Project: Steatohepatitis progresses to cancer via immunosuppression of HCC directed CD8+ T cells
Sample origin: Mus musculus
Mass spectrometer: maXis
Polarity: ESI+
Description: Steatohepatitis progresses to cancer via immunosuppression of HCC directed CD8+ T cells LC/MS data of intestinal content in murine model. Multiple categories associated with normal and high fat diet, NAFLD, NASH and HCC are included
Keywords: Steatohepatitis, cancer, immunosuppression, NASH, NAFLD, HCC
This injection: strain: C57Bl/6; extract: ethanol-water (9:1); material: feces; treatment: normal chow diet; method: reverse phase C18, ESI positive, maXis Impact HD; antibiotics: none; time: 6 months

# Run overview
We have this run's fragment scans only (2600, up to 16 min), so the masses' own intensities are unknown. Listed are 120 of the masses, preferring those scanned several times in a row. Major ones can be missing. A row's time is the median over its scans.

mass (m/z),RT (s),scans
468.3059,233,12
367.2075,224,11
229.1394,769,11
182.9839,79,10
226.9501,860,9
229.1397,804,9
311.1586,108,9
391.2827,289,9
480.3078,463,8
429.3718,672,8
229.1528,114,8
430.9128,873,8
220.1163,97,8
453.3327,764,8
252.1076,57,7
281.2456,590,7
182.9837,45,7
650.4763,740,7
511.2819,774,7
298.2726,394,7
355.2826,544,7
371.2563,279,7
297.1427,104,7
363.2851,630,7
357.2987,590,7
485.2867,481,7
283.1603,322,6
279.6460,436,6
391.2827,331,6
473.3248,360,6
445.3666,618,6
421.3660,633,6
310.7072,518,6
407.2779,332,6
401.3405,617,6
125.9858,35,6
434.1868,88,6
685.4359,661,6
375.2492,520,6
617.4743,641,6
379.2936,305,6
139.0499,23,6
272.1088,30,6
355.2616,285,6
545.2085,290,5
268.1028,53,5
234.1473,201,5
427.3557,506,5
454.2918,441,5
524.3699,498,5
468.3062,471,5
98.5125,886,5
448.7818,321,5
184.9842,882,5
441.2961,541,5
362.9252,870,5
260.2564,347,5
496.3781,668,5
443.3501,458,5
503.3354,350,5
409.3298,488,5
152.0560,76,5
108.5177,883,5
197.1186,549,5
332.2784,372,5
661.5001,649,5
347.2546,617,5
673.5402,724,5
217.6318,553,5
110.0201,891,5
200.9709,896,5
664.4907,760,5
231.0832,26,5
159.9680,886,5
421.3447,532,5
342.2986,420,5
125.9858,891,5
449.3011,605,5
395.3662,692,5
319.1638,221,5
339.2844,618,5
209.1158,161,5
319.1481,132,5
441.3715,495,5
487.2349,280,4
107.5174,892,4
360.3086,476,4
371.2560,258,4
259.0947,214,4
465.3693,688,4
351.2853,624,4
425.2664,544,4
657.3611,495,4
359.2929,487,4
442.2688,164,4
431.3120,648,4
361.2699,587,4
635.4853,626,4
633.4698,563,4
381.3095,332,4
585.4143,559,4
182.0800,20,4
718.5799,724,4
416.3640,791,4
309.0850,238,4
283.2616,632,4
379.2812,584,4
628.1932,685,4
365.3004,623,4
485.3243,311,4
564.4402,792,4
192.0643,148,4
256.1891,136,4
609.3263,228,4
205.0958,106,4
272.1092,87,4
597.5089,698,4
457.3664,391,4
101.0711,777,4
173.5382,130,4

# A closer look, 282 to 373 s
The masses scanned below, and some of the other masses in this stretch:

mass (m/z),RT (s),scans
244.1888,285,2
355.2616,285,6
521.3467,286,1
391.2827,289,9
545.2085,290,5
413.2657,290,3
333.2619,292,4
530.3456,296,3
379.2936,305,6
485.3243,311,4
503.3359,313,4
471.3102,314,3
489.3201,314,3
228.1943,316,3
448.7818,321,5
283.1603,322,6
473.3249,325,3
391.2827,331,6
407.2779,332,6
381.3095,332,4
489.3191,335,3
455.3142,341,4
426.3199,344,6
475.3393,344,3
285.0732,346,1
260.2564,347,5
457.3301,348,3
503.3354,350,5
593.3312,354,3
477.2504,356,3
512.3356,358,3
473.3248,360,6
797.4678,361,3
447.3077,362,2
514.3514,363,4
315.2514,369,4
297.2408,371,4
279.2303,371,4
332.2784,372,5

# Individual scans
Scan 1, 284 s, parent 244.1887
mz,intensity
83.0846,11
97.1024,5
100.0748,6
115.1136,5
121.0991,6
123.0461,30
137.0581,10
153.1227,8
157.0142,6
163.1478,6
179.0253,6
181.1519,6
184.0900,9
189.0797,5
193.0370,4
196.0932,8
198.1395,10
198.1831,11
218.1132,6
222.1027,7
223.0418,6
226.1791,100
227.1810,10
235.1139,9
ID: Likely formula C13H25NO3 ([M+H]+, ion C13H26NO3+).
Candidates for C13H25NO3 [M+H]+, with the chance of each: N-Undecanoylglycine, CCCCCCCCCCC(=O)NCC(=O)O, p=0.14; not listed, p=0.86
Peaks: 226.1791 C13H24NO2+ (loss of H2O); 198.1831 C12H24NO+ (loss of CH2O2); 163.1478 C12H19+; 100.0748 C5H10NO+ (loss of C8H16O2); 83.0846 C6H11+ (loss of C7H15NO3)

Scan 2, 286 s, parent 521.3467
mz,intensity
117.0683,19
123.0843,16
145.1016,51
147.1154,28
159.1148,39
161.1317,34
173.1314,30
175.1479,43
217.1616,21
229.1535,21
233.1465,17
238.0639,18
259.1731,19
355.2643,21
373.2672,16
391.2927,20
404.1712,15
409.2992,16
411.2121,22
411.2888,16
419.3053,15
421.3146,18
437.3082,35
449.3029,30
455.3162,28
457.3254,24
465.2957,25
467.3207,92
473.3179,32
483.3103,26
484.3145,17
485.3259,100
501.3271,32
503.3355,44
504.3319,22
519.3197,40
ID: Ion formula C30H49O7+; adduct and structure open.
Candidates for C30H48O7 [M+H]+, with the chance of each: CC1CCC23CCC4(C)C5(C)CCC6C(C)(CC(O)C(O)C6(CO)CO)C5CC(O)C4(OC2=O)C3C1C, p=0.16; not listed, p=0.84
Peaks: 503.3355 C30H47O6+ (loss of H2O); 485.3259 C30H45O5+ (loss of 2 H2O); 457.3254 C29H45O4+ (loss of CH2O2 + H2O); 455.3162 C29H43O4+; 449.3029 C30H41O3+; 421.3146 C22H45O7+ (loss of C8H4); 411.2888 C27H39O3+; 355.2643 C24H35O2+ (loss of C6H14O5); 175.1479 C13H19+; 173.1314 C13H17+; 161.1317 C12H17+; 159.1148 C12H15+; 147.1154 C11H15+; 145.1016 C11H13+; 117.0683 C9H9+

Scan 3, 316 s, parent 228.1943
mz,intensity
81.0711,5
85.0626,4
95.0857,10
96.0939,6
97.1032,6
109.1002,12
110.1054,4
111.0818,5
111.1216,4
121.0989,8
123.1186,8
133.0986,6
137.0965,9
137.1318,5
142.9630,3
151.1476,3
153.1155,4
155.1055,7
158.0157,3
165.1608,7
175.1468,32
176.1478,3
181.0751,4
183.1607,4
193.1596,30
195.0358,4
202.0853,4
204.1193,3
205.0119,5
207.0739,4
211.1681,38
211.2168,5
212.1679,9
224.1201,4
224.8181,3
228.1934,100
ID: Ion formula C13H26NO2+; adduct and structure open.
Peaks: 228.1934 C13H26NO2+ precursor; 211.1681 C13H23O2+ (loss of NH3); 193.1596 C13H21O+ (loss of H2O + NH3); 175.1468 C13H19+ (loss of 2 H2O + NH3); 155.1055 C9H15O2+ (loss of C4H11N); 151.1476 C11H19+ (loss of C2H7NO2); 137.1318 C10H17+ (loss of C3H9NO2); 109.1002 C8H13+ (loss of C5H13NO2); 95.0857 C7H11+ (loss of C6H15NO2)

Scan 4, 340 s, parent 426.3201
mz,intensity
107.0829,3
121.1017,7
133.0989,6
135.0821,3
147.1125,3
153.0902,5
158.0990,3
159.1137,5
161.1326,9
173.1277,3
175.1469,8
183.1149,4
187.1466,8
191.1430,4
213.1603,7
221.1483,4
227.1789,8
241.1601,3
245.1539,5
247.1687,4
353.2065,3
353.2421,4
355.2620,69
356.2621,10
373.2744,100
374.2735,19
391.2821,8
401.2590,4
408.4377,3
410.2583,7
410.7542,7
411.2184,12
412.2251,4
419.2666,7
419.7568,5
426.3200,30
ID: [M+NH4]+ of C24H40O5. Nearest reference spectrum cholic acid, CC(CCC(=O)O)C1CCC2C3C(O)CC4CC(O)CCC4(C)C3CC(O)C12C; the fit is partial, so an isomer is as likely. Class: Lipids and lipid-like molecules / Steroids and steroid derivatives.
Peaks: 426.3200 C24H44NO5+ precursor; 391.2821 C24H39O4+ (loss of H2O + NH3); 373.2744 C24H37O3+ (loss of 2 H2O + NH3); 355.2620 C24H35O2+; 227.1789 C17H23+; 183.1149 C14H15+; 161.1326 C12H17+; 121.1017 C9H13+

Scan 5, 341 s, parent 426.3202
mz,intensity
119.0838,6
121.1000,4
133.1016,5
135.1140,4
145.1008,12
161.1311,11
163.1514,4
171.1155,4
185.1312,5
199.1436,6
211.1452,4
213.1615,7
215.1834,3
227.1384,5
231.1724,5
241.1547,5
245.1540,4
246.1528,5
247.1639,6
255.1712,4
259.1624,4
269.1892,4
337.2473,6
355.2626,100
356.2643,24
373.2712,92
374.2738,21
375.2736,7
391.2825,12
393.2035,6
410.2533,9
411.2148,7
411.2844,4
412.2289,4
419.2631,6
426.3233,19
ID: [M+NH4]+ of C24H40O5: cholic acid, CC(CCC(=O)O)C1CCC2C3C(O)CC4CC(O)CCC4(C)C3CC(O)C12C, or an isomer much like it. Likely class: Steroids and steroid derivatives.
Candidates for C24H40O5 [M+NH4]+, with the chance of each: cholic acid, CC(CCC(=O)O)C1CCC2C3C(O)CC4CC(O)CCC4(C)C3CC(O)C12C, p=0.43; Muricholic acid, CC(CCC(=O)O)C1CCC2C3C(O)C(O)C4CC(O)CCC4(C)C3CCC12C, p=0.10; CC(CCC(=O)O)C1C(O)CC2C3C(O)CC4CCCCC4(C)C3CC(O)C21C, p=0.07; CC(CCC(=O)O)C1CC(O)C2C3CCC4CC(O)CCC4(C)C3C(O)CC12C, p=0.05; 1,3,12-Trihydroxycholan-24-oic acid, CC(CCC(=O)O)C1CCC2C3CCC4CC(O)CC(O)C4(C)C3CC(O)C12C, p=0.04; not listed, p=0.31
Peaks: 426.3233 C24H44NO5+ precursor; 391.2825 C24H39O4+ (loss of H2O + NH3); 373.2712 C24H37O3+ (loss of 2 H2O + NH3); 355.2626 C24H35O2+; 231.1724 C16H23O+; 213.1615 C16H21+; 185.1312 C14H17+; 161.1311 C12H17+; 145.1008 C11H13+; 133.1016 C10H13+; 121.1000 C9H13+; 119.0838 C9H11+

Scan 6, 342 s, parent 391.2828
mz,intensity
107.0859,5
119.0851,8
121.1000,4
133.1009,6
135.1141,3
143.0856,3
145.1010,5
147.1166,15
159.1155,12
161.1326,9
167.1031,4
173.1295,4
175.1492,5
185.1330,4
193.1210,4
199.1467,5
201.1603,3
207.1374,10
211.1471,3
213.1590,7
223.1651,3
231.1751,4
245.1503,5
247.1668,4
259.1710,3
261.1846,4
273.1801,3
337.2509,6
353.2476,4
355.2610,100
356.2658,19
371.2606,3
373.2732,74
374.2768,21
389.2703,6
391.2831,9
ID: Ion formula C24H39O4+; adduct and structure open. Likely class: Steroids and steroid derivatives.
Peaks: 391.2831 C24H39O4+ precursor; 373.2732 C24H37O3+ (loss of H2O); 355.2610 C24H35O2+ (loss of 2 H2O); 337.2509 C24H33O+ (loss of 3 H2O); 247.1668 C16H23O2+ (loss of C8H16O2); 231.1751 C16H23O+ (loss of C8H16O3); 207.1374 C13H19O2+ (loss of C11H20O2); 199.1467 C15H19+ (loss of C9H20O4); 185.1330 C14H17+; 161.1326 C12H17+; 159.1155 C12H15+; 147.1166 C11H15+; 145.1010 C11H13+; 133.1009 C10H13+; 121.1000 C9H13+; 119.0851 C9H11+; 107.0859 C8H11+

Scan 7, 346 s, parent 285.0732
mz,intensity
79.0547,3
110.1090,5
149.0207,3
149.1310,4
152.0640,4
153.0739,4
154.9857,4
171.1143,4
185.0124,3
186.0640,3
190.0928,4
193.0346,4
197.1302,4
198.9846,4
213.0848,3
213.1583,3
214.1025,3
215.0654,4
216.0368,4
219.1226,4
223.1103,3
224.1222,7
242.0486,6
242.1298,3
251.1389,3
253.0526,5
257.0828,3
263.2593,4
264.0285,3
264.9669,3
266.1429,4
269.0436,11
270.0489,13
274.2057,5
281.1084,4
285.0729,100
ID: Best ion formula, uncertain: C16H13O5+. A better scan would help confirm this.

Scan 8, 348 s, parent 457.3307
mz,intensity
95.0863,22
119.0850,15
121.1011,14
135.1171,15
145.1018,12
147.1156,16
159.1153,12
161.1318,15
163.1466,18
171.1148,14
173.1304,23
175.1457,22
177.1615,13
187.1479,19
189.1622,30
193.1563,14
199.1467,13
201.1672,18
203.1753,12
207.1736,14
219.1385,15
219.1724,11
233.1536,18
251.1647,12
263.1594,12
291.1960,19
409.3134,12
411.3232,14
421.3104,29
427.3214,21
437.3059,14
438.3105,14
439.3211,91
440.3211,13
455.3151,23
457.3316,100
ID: Ion formula C29H45O4+; adduct and structure open.
Peaks: 457.3316 C29H45O4+ precursor; 439.3211 C29H43O3+ (loss of H2O); 427.3214 C28H43O3+ (loss of CH2O); 421.3104 C29H41O2+ (loss of 2 H2O); 411.3232 C28H43O2+ (loss of CH2O2); 291.1960 C18H27O3+ (loss of C11H18O); 251.1647 C15H23O3+; 233.1536 C15H21O2+; 219.1724 C15H23O+; 219.1385 C14H19O2+; 207.1736 C14H23O+; 199.1467 C15H19+; 193.1563 C13H21O+; 189.1622 C14H21+; 187.1479 C14H19+; 177.1615 C13H21+; 173.1304 C13H17+; 171.1148 C13H15+; 163.1466 C12H19+; 161.1318 C12H17+; 159.1153 C12H15+; 147.1156 C11H15+; 145.1018 C11H13+; 135.1171 C10H15+; 121.1011 C9H13+; 119.0850 C9H11+; 95.0863 C7H11+

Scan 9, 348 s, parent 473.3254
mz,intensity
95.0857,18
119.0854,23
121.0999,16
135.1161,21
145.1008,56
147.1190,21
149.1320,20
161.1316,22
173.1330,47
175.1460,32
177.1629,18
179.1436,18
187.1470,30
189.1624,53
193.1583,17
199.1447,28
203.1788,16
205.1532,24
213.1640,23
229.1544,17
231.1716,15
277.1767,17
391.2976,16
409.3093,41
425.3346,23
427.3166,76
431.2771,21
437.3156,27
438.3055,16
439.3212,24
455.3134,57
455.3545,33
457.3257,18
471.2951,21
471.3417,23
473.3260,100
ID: Ion formula C29H45O5+; adduct and structure open.
Peaks: 473.3260 C29H45O5+ precursor; 455.3134 C29H43O4+ (loss of H2O); 431.2771 C26H39O5+ (loss of C3H6); 427.3166 C28H43O3+ (loss of CH2O2); 409.3093 C28H41O2+ (loss of CH2O2 + H2O); 391.2976 C28H39O+; 277.1767 C17H25O3+ (loss of C12H20O2); 231.1716 C16H23O+; 213.1640 C16H21+; 203.1788 C15H23+; 193.1583 C13H21O+; 189.1624 C14H21+; 187.1470 C14H19+; 179.1436 C12H19O+; 177.1629 C13H21+; 175.1460 C13H19+; 173.1330 C13H17+; 161.1316 C12H17+; 149.1320 C11H17+; 145.1008 C11H13+; 135.1161 C10H15+; 121.0999 C9H13+; 119.0854 C9H11+; 95.0857 C7H11+

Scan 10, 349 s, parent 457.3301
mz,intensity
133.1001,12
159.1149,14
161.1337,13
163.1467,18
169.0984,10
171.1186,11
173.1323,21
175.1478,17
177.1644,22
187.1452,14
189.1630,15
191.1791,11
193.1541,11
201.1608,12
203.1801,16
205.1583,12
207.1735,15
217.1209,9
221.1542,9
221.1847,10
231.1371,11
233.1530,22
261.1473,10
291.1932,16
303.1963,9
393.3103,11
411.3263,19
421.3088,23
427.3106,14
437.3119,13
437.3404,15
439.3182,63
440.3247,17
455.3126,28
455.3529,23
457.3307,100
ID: Ion formula C29H45O4+; adduct and structure open.
Peaks: 457.3307 C29H45O4+ precursor; 439.3182 C29H43O3+ (loss of H2O); 421.3088 C29H41O2+ (loss of 2 H2O); 411.3263 C28H43O2+ (loss of CH2O2); 393.3103 C28H41O+ (loss of CH2O2 + H2O); 303.1963 C19H27O3+ (loss of C10H18O); 291.1932 C18H27O3+ (loss of C11H18O); 261.1473 C16H21O3+ (loss of C13H24O); 233.1530 C15H21O2+; 231.1371 C15H19O2+; 221.1542 C14H21O2+; 217.1209 C14H17O2+; 207.1735 C14H23O+; 205.1583 C14H21O+; 203.1801 C15H23+; 191.1791 C14H23+; 189.1630 C14H21+; 177.1644 C13H21+; 175.1478 C13H19+; 173.1323 C13H17+; 163.1467 C12H19+; 159.1149 C12H15+; 133.1001 C10H13+

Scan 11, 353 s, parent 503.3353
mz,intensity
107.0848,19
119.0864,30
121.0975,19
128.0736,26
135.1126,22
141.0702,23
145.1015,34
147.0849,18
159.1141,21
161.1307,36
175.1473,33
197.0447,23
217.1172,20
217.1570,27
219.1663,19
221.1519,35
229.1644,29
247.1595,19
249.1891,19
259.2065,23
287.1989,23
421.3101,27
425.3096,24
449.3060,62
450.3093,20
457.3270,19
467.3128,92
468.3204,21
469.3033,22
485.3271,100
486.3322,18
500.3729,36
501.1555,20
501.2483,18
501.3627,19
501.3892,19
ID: Ion formula C30H47O6+; adduct and structure open.
Peaks: 485.3271 C30H45O5+ (loss of H2O); 467.3128 C30H43O4+ (loss of 2 H2O); 457.3270 C29H45O4+ (loss of CH2O2); 449.3060 C30H41O3+ (loss of 3 H2O); 421.3101 C29H41O2+; 287.1989 C19H27O2+; 259.2065 C18H27O+; 221.1519 C14H21O2+; 217.1570 C15H21O+; 197.0447 C9H9O5+; 175.1473 C13H19+; 161.1307 C12H17+; 145.1015 C11H13+; 141.0702 C11H9+; 119.0864 C9H11+; 107.0848 C8H11+

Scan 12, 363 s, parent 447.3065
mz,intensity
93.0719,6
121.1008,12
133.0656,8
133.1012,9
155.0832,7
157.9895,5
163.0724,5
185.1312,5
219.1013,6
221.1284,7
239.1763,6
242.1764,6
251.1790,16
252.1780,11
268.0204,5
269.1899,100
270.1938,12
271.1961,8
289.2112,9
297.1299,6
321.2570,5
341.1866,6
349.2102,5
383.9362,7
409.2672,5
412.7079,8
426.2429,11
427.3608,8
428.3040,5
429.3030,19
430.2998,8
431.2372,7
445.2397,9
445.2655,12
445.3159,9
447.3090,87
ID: Best ion formula, uncertain: C27H43O5+. A better scan would help confirm this.
Peaks: 447.3090 C27H43O5+ precursor; 321.2570 C24H33+; 269.1899 C19H25O+ (loss of C8H18O4); 219.1013 C13H15O3+; 185.1312 C14H17+; 133.1012 C10H13+; 133.0656 C9H9O+; 121.1008 C9H13+

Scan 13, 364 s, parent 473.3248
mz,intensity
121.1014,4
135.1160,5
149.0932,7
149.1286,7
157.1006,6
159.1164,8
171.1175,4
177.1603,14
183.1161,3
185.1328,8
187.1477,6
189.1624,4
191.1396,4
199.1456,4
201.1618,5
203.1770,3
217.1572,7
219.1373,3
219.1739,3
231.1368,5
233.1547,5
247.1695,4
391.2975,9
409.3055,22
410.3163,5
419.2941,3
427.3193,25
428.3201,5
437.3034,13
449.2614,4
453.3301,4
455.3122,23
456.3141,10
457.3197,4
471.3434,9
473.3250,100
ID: Ion formula C29H45O5+; adduct and structure open.
Peaks: 473.3250 C29H45O5+ precursor; 455.3122 C29H43O4+ (loss of H2O); 437.3034 C29H41O3+ (loss of 2 H2O); 427.3193 C28H43O3+ (loss of CH2O2); 419.2941 C29H39O2+ (loss of 3 H2O); 409.3055 C28H41O2+ (loss of CH2O2 + H2O); 391.2975 C28H39O+; 247.1695 C16H23O2+; 233.1547 C15H21O2+; 231.1368 C15H19O2+; 219.1739 C15H23O+; 219.1373 C14H19O2+; 217.1572 C15H21O+; 203.1770 C15H23+; 201.1618 C15H21+; 199.1456 C15H19+; 189.1624 C14H21+; 187.1477 C14H19+; 185.1328 C14H17+; 183.1161 C14H15+; 171.1175 C13H15+; 159.1164 C12H15+; 157.1006 C12H13+; 135.1160 C10H15+; 121.1014 C9H13+

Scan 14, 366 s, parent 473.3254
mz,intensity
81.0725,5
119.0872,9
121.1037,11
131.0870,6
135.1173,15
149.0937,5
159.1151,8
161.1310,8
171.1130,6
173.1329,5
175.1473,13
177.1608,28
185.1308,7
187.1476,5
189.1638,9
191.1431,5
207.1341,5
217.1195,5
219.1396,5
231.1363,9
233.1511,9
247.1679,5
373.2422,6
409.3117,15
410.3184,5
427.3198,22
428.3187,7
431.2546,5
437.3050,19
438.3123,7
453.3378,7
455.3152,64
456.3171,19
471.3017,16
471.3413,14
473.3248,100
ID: Ion formula C29H45O5+; adduct and structure open.
Peaks: 473.3248 C29H45O5+ precursor; 455.3152 C29H43O4+ (loss of H2O); 437.3050 C29H41O3+ (loss of 2 H2O); 427.3198 C28H43O3+ (loss of CH2O2); 409.3117 C28H41O2+ (loss of CH2O2 + H2O); 247.1679 C16H23O2+; 233.1511 C15H21O2+; 231.1363 C15H19O2+; 217.1195 C14H17O2+; 191.1431 C13H19O+; 189.1638 C14H21+; 187.1476 C14H19+; 185.1308 C14H17+; 175.1473 C13H19+; 173.1329 C13H17+; 161.1310 C12H17+; 159.1151 C12H15+; 135.1173 C10H15+

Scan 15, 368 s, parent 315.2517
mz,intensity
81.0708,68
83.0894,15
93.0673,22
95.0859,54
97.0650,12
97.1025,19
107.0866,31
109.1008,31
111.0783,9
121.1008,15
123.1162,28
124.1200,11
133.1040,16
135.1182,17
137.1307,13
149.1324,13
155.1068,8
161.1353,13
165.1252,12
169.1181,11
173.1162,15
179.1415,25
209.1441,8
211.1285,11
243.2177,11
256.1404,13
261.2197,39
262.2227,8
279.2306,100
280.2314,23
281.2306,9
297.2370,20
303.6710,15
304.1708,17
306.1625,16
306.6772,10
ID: Ion formula C18H35O4+; adduct and structure open. Possibly formed in the source.
Peaks: 279.2306 C18H31O2+ (loss of 2 H2O); 261.2197 C18H29O+ (loss of 3 H2O); 173.1162 C9H17O3+ (loss of C9H18O); 155.1068 C9H15O2+ (loss of C9H20O2); 149.1324 C11H17+; 137.1307 C10H17+ (loss of C8H18O4); 123.1162 C9H15+ (loss of C9H20O4); 121.1008 C9H13+; 109.1008 C8H13+; 107.0866 C8H11+; 97.0650 C6H9O+; 95.0859 C7H11+; 81.0708 C6H9+

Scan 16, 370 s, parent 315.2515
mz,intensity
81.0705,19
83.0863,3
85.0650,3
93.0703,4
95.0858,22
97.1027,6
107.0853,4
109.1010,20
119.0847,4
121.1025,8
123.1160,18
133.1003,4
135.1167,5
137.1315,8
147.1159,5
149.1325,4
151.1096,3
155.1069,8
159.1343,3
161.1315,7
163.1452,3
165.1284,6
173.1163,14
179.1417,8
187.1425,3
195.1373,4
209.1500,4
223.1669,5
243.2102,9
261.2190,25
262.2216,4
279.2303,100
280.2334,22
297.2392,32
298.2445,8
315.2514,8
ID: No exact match. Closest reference: FA 18:2;O ([M+H]+ 297.2424), shifted by +18.0106 (+H2O). Ion formula C18H35O4+. Treat the relationship as a lead only.
Peaks: 315.2514 C18H35O4+ precursor; 297.2392 C18H33O3+ (loss of H2O); 279.2303 C18H31O2+ (loss of 2 H2O); 261.2190 C18H29O+ (loss of 3 H2O); 243.2102 C18H27+; 161.1315 C12H17+; 149.1325 C11H17+; 147.1159 C11H15+; 137.1315 C10H17+ (loss of C8H18O4); 135.1167 C10H15+; 133.1003 C10H13+; 123.1160 C9H15+ (loss of C9H20O4); 119.0847 C9H11+; 109.1010 C8H13+; 107.0853 C8H11+; 95.0858 C7H11+; 93.0703 C7H9+; 83.0863 C6H11+; 81.0705 C6H9+

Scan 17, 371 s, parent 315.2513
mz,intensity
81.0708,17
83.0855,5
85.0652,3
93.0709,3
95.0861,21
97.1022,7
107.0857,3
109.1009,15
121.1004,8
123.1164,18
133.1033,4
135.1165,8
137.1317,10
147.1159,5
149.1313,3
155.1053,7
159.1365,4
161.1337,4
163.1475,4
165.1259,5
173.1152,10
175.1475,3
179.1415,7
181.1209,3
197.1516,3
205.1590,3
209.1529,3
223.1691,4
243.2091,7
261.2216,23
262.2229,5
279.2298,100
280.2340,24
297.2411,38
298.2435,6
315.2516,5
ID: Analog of FA 18:2;O; mass difference +18.0106, +H2O. Ion formula C18H35O4+. Treat the relationship as a lead only.
Peaks: 315.2516 C18H35O4+ precursor; 297.2411 C18H33O3+ (loss of H2O); 279.2298 C18H31O2+ (loss of 2 H2O); 261.2216 C18H29O+ (loss of 3 H2O); 243.2091 C18H27+; 197.1516 C12H21O2+ (loss of C6H14O2); 165.1259 C11H17O+; 163.1475 C12H19+; 149.1313 C11H17+; 147.1159 C11H15+; 137.1317 C10H17+ (loss of C8H18O4); 135.1165 C10H15+; 123.1164 C9H15+ (loss of C9H20O4); 121.1004 C9H13+; 109.1009 C8H13+; 107.0857 C8H11+; 97.1022 C7H13+; 95.0861 C7H11+; 93.0709 C7H9+; 83.0855 C6H11+; 81.0708 C6H9+

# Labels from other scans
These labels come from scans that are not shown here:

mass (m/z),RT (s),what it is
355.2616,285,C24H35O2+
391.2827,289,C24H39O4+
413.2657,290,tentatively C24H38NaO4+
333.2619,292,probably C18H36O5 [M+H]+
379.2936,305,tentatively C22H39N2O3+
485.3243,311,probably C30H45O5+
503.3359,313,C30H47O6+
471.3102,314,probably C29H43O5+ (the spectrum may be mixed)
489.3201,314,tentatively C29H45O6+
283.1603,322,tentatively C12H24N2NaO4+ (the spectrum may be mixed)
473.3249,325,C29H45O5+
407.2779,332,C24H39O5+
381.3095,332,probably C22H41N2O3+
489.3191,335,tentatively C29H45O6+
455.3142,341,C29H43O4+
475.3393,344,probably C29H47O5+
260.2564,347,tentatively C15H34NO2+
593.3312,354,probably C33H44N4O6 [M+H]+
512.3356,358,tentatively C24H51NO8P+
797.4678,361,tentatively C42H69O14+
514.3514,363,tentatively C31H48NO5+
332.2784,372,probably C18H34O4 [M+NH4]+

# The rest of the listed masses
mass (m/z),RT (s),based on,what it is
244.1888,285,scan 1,probably C13H25NO3 [M+H]+
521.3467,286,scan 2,C30H49O7+
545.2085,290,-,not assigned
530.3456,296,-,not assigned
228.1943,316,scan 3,C13H26NO2+
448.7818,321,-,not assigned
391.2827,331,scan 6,C24H39O4+
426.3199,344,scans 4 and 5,"cholic acid or an isomer, C24H40O5 [M+NH4]+"
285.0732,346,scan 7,tentatively C16H13O5+
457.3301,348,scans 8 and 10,C29H45O4+
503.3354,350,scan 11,C30H47O6+
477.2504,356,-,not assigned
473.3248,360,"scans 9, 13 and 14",C29H45O5+
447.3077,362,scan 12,tentatively C27H43O5+
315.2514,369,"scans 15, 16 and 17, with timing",probably [M+H]+ of the molecule that gives 332.2784 (C18H34O4)
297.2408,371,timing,probably [M+H-H2O]+ of the molecule that gives 332.2784 (C18H34O4)
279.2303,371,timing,probably [M+H-2H2O]+ of the molecule that gives 332.2784 (C18H34O4)

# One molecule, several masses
- At 372 s, 4 masses probably come from one molecule, C18H34O4: 332.2784 [M+NH4]+, 315.2514 [M+H]+, 297.2408 [M+H-H2O]+ and 279.2303 [M+H-2H2O]+.